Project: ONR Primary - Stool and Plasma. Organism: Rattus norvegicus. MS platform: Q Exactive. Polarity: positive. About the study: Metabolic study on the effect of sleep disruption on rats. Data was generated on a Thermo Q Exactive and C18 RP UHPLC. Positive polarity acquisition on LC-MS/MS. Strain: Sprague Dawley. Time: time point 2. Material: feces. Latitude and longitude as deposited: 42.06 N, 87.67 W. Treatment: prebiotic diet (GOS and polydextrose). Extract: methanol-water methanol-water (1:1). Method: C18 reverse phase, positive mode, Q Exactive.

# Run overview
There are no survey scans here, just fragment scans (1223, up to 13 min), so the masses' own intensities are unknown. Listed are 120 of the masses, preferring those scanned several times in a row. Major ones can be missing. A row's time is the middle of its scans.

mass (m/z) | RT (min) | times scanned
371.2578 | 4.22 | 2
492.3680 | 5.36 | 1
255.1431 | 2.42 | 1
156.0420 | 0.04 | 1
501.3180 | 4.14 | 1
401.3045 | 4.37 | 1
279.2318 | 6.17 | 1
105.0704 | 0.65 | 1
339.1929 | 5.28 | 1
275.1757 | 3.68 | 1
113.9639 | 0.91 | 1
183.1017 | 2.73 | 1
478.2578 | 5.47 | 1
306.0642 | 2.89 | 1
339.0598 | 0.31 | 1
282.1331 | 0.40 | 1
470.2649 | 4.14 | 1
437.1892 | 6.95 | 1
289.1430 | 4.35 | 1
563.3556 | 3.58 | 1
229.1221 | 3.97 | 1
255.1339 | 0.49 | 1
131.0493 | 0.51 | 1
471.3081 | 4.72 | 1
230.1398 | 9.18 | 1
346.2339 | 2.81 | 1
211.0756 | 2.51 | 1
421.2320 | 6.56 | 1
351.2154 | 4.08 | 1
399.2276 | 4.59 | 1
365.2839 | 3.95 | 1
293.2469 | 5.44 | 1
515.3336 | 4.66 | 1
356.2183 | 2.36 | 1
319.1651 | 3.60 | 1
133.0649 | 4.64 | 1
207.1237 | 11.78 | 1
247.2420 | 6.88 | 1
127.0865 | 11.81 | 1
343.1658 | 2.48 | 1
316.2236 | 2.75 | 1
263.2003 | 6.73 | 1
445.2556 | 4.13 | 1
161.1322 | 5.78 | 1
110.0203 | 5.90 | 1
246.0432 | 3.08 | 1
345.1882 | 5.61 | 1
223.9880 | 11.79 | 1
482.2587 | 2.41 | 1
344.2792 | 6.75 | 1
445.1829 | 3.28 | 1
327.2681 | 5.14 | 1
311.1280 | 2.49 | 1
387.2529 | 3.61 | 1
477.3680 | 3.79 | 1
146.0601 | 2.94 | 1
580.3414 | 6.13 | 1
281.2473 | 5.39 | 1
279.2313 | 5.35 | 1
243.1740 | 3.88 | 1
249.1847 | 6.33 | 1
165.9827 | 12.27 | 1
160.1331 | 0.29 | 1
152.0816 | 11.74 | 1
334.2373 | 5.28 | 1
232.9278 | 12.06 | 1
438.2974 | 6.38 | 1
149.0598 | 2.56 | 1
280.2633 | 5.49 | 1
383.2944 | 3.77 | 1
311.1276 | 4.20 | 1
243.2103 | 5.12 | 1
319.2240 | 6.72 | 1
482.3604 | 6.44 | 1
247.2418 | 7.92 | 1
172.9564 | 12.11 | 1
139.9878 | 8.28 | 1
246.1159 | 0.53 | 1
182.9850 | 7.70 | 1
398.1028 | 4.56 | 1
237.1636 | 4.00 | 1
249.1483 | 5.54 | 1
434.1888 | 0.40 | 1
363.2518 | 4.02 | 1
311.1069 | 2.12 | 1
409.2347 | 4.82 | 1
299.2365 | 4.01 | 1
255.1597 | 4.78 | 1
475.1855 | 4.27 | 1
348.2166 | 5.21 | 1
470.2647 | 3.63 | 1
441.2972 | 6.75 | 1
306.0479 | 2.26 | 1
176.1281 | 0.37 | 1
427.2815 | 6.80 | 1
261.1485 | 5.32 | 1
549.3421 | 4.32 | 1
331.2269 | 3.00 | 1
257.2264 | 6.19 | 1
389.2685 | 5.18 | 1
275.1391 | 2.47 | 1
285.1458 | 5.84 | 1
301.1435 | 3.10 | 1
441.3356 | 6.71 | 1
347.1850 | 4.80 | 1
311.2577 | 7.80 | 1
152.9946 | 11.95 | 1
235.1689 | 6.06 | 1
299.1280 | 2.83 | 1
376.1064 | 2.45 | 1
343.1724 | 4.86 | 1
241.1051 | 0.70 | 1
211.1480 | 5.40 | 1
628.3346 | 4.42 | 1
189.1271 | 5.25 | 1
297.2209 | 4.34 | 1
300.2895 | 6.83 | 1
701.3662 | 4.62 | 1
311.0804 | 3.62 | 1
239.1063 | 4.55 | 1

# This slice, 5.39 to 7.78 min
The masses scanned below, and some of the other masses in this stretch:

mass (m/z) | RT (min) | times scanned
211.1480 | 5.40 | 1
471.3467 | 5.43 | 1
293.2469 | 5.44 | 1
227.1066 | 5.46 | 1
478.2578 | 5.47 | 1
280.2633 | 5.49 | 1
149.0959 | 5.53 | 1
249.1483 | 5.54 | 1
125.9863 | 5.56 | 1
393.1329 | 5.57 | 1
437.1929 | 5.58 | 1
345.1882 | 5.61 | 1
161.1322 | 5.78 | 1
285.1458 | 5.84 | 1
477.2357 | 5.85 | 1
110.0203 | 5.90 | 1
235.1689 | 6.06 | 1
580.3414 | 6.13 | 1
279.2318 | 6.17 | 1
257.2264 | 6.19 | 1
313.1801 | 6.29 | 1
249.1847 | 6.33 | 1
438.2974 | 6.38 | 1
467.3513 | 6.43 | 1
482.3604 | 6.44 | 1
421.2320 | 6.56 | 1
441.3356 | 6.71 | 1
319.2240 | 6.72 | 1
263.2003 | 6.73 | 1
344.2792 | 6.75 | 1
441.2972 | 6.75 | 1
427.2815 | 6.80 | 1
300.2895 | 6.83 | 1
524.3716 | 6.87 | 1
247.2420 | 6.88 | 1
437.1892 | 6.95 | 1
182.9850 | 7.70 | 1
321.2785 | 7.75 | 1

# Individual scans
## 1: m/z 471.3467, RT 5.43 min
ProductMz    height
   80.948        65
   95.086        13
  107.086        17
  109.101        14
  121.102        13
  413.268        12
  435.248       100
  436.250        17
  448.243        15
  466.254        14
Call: Ion formula C30H47O4+; adduct and structure open. A better scan would help confirm this. Some main peaks are unassigned, so the spectrum may be mixed.

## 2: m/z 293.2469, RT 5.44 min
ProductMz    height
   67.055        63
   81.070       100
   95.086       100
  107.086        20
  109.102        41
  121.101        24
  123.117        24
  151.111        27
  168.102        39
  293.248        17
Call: Tentatively the lipid FA 18:3 methyl ester (C19H32O2, [M+H]+).
Peak formulas, by exact mass: 67.055 C5H7+; 81.070 C6H9+; 95.086 C7H11+; 107.086 C8H11+; 109.102 C8H13+; 121.101 C9H13+; 123.117 C9H15+; 151.111 C10H15O+; 293.248 C19H33O2+ (precursor)

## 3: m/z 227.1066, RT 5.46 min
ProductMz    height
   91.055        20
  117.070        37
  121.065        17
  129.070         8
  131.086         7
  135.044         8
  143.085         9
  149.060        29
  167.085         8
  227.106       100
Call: [M+H]+ of C15H14O2; best candidate, uncertain: Pinosylvin methyl ether, COc1cc(O)cc(C=Cc2ccccc2)c1. Class: Stilbenes.
Peak formulas, by exact mass: 91.055 C7H7+; 117.070 C9H9+; 121.065 C8H9O+; 129.070 C10H9+ loss of C5H6O2; 131.086 C10H11+ loss of C5H4O2; 135.044 C8H7O2+ loss of C7H8; 143.085 C11H11+ loss of C4H4O2; 149.060 C9H9O2+ loss of C6H6; 167.085 C13H11+ loss of C2H4O2; 227.106 C15H15O2+ (precursor)
Ranked candidates for C15H14O2 [M+H]+: 0.65 Pinosylvin methyl ether, COc1cc(O)cc(C=Cc2ccccc2)c1; 0.04 C=C1C(OC)=CC(=O)C1C=Cc1ccccc1; 0.03 5-methoxy-2-[(E)-2-phenylethenyl]phenol, COc1ccc(C=Cc2ccccc2)c(O)c1; 0.28 something else

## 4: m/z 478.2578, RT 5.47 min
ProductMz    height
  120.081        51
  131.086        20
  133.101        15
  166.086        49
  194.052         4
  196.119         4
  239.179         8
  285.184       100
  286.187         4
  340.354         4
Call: Likely formula C29H35NO5 ([M+H]+, ion C29H36NO5+).
Peak formulas, by exact mass: 120.081 C8H10N+; 131.086 C10H11+; 133.101 C10H13+; 166.086 C9H12NO2+; 285.184 C19H25O2+

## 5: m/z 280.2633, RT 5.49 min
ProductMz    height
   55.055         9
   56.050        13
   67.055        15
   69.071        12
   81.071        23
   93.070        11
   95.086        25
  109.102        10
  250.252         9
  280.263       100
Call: Tentatively the lipid SPB 18:2;O2 (C18H35NO2, [M+H-H2O]+).
Peak formulas, by exact mass: 55.055 C4H7+; 56.050 C3H6N+; 67.055 C5H7+; 69.071 C5H9+; 81.071 C6H9+; 93.070 C7H9+; 95.086 C7H11+; 109.102 C8H13+; 280.263 C18H34NO+ (precursor)

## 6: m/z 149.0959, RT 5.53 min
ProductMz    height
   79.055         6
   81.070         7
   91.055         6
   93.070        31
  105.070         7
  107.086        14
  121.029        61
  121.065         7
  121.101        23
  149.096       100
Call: Ion formula C10H13O+; adduct and structure open.
Peak formulas, by exact mass: 79.055 C6H7+ loss of C4H6O; 81.070 C6H9+ loss of C4H4O; 91.055 C7H7+ loss of C3H6O; 93.070 C7H9+ loss of C3H4O; 105.070 C8H9+ loss of C2H4O; 107.086 C8H11+ loss of C2H2O; 121.065 C8H9O+ loss of C2H4; 121.101 C9H13+ loss of CO; 149.096 C10H13O+ (precursor)

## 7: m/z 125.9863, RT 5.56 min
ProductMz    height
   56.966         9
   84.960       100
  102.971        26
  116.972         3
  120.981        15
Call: Probably not a sample metabolite as such: calcium adduct ion, CaC3H4NO2+.

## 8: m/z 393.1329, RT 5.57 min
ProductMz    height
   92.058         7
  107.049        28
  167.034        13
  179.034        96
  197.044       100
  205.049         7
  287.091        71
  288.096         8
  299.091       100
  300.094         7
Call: Likely formula C23H20O6 ([M+H]+, ion C23H21O6+). Class: Diarylheptanoids.
Peak formulas, by exact mass: 107.049 C7H7O+; 167.034 C8H7O4+; 179.034 C9H7O4+; 197.044 C9H9O5+; 287.091 C16H15O5+; 299.091 C17H15O5+ loss of C6H6O
Ranked candidates for C23H20O6 [M+H]+: 0.17 COc1cc(O)c(Cc2ccccc2O)c(O)c1C(=O)C=Cc1ccc(O)cc1; 0.14 methylphelligrin A, COc1cc2c(c(O)c1Cc1ccccc1O)C(=O)CC(c1ccc(O)cc1)O2; 0.11 Methylphelligrin B, COc1cc(O)c2c(c1Cc1ccccc1O)OC(c1ccc(O)cc1)CC2=O; 0.10 COc1cc(O)c(Cc2ccccc2O)c2c1C(=O)CC(c1ccc(O)cc1)O2 (in silico); 0.48 something else

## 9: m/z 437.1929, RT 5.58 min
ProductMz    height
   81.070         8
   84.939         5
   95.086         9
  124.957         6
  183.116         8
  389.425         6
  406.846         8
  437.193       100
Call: [M+Na]+ of C24H30O6; best candidate, uncertain: Eplerenone, COC(=O)C1CC2=CC(=O)CCC2(C)C23OC2CC2(C)C(CCC24CCC(=O)O4)C13.

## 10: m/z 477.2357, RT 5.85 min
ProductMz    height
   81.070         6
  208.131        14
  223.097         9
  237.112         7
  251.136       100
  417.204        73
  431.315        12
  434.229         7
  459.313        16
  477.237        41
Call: Small ions: 81.070 C6H9+. Formula candidates: C26H34N2NaO5+ 0.15. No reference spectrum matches.

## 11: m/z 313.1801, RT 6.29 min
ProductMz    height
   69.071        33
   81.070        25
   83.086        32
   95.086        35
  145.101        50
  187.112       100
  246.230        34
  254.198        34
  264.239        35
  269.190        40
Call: Ion formula probably C20H25O3+.
Peak formulas, by exact mass: 69.071 C5H9+; 81.070 C6H9+; 83.086 C6H11+; 95.086 C7H11+; 145.101 C11H13+; 187.112 C13H15O+; 269.190 C19H25O+ loss of CO2

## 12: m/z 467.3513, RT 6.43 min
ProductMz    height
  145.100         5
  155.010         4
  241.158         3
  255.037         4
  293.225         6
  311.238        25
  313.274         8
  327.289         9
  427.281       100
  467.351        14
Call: Ion formula C31H47O3+; adduct and structure open. A better scan would help confirm this. Some main peaks are unassigned, so the spectrum may be mixed.

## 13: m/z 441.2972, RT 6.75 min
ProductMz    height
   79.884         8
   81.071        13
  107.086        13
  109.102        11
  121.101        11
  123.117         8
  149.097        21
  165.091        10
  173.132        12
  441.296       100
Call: [M+Na]+ of C26H42O4; a weak lead is Maxacalcitol, C=C1C(=CC=C2CCCC3(C)C2CCC3C(C)OCCC(C)(C)O)CC(O)CC1O or something close to it. Class: Steroids and steroid derivatives.
Peak formulas, by exact mass: 81.071 C6H9+; 107.086 C8H11+; 109.102 C8H13+; 121.101 C9H13+; 123.117 C9H15+; 149.097 C10H13O+; 165.091 C10H13O2+; 173.132 C13H17+; 441.296 C26H42NaO4+ (precursor)
Ranked candidates for C26H42O4 [M+Na]+: 0.41 Maxacalcitol, C=C1C(=CC=C2CCCC3(C)C2CCC3C(C)OCCC(C)(C)O)CC(O)CC1O; 0.07 C=C1C(=CC=C2CCCC3(C)C2CCC3C(C)COCC(C)(C)O)CC(O)CC1O; 0.52 something else

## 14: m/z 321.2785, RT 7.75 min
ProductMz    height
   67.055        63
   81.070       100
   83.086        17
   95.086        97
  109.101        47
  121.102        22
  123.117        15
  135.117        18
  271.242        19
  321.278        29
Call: Tentatively the lipid FA 20:2;O methyl ester (C21H38O3, [M+H-H2O]+).
Peak formulas, by exact mass: 67.055 C5H7+; 81.070 C6H9+; 83.086 C6H11+; 95.086 C7H11+; 109.101 C8H13+; 121.102 C9H13+; 123.117 C9H15+; 135.117 C10H15+; 271.242 C20H31+; 321.278 C21H37O2+ (precursor)

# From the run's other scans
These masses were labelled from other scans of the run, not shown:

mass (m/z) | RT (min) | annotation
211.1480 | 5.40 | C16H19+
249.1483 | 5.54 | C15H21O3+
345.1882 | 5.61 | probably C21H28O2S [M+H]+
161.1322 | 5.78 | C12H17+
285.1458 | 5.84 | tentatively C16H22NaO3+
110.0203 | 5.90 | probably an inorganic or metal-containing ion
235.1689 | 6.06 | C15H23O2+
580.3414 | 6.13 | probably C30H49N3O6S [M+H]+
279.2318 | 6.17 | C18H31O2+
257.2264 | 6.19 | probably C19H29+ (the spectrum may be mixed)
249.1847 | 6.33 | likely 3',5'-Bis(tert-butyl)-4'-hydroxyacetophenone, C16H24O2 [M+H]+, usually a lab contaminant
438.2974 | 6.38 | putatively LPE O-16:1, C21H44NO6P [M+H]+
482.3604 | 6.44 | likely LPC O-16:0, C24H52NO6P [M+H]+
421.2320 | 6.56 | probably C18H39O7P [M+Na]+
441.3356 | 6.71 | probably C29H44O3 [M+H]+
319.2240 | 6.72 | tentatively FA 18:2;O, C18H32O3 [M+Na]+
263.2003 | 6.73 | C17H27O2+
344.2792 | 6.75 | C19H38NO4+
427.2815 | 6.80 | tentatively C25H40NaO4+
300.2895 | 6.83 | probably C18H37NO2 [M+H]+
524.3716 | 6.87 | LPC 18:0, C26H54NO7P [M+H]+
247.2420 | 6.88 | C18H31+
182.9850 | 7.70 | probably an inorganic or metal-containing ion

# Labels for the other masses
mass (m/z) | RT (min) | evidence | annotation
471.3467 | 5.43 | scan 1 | probably C30H47O4+ (the spectrum may be mixed)
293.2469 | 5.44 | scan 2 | tentatively FA 18:3 methyl ester, C19H32O2 [M+H]+
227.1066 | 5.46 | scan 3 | tentatively Pinosylvin methyl ether, C15H14O2 [M+H]+
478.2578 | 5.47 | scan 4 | probably C29H35NO5 [M+H]+
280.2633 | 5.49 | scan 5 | tentatively SPB 18:2;O2, C18H35NO2 [M+H-H2O]+
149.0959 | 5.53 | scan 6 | C10H13O+
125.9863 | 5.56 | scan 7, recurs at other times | probably a calcium adduct ion (perhaps background, or a peak's tail)
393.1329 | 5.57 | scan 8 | probably C23H20O6 [M+H]+
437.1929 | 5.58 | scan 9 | tentatively Eplerenone, C24H30O6 [M+Na]+
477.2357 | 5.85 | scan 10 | unlabelled
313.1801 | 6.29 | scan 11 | tentatively C20H25O3+
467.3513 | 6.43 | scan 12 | probably C31H47O3+ (the spectrum may be mixed)
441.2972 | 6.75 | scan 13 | tentatively Maxacalcitol or an isomer, C26H42O4 [M+Na]+
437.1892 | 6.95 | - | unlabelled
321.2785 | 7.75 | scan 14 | tentatively FA 20:2;O methyl ester, C21H38O3 [M+H-H2O]+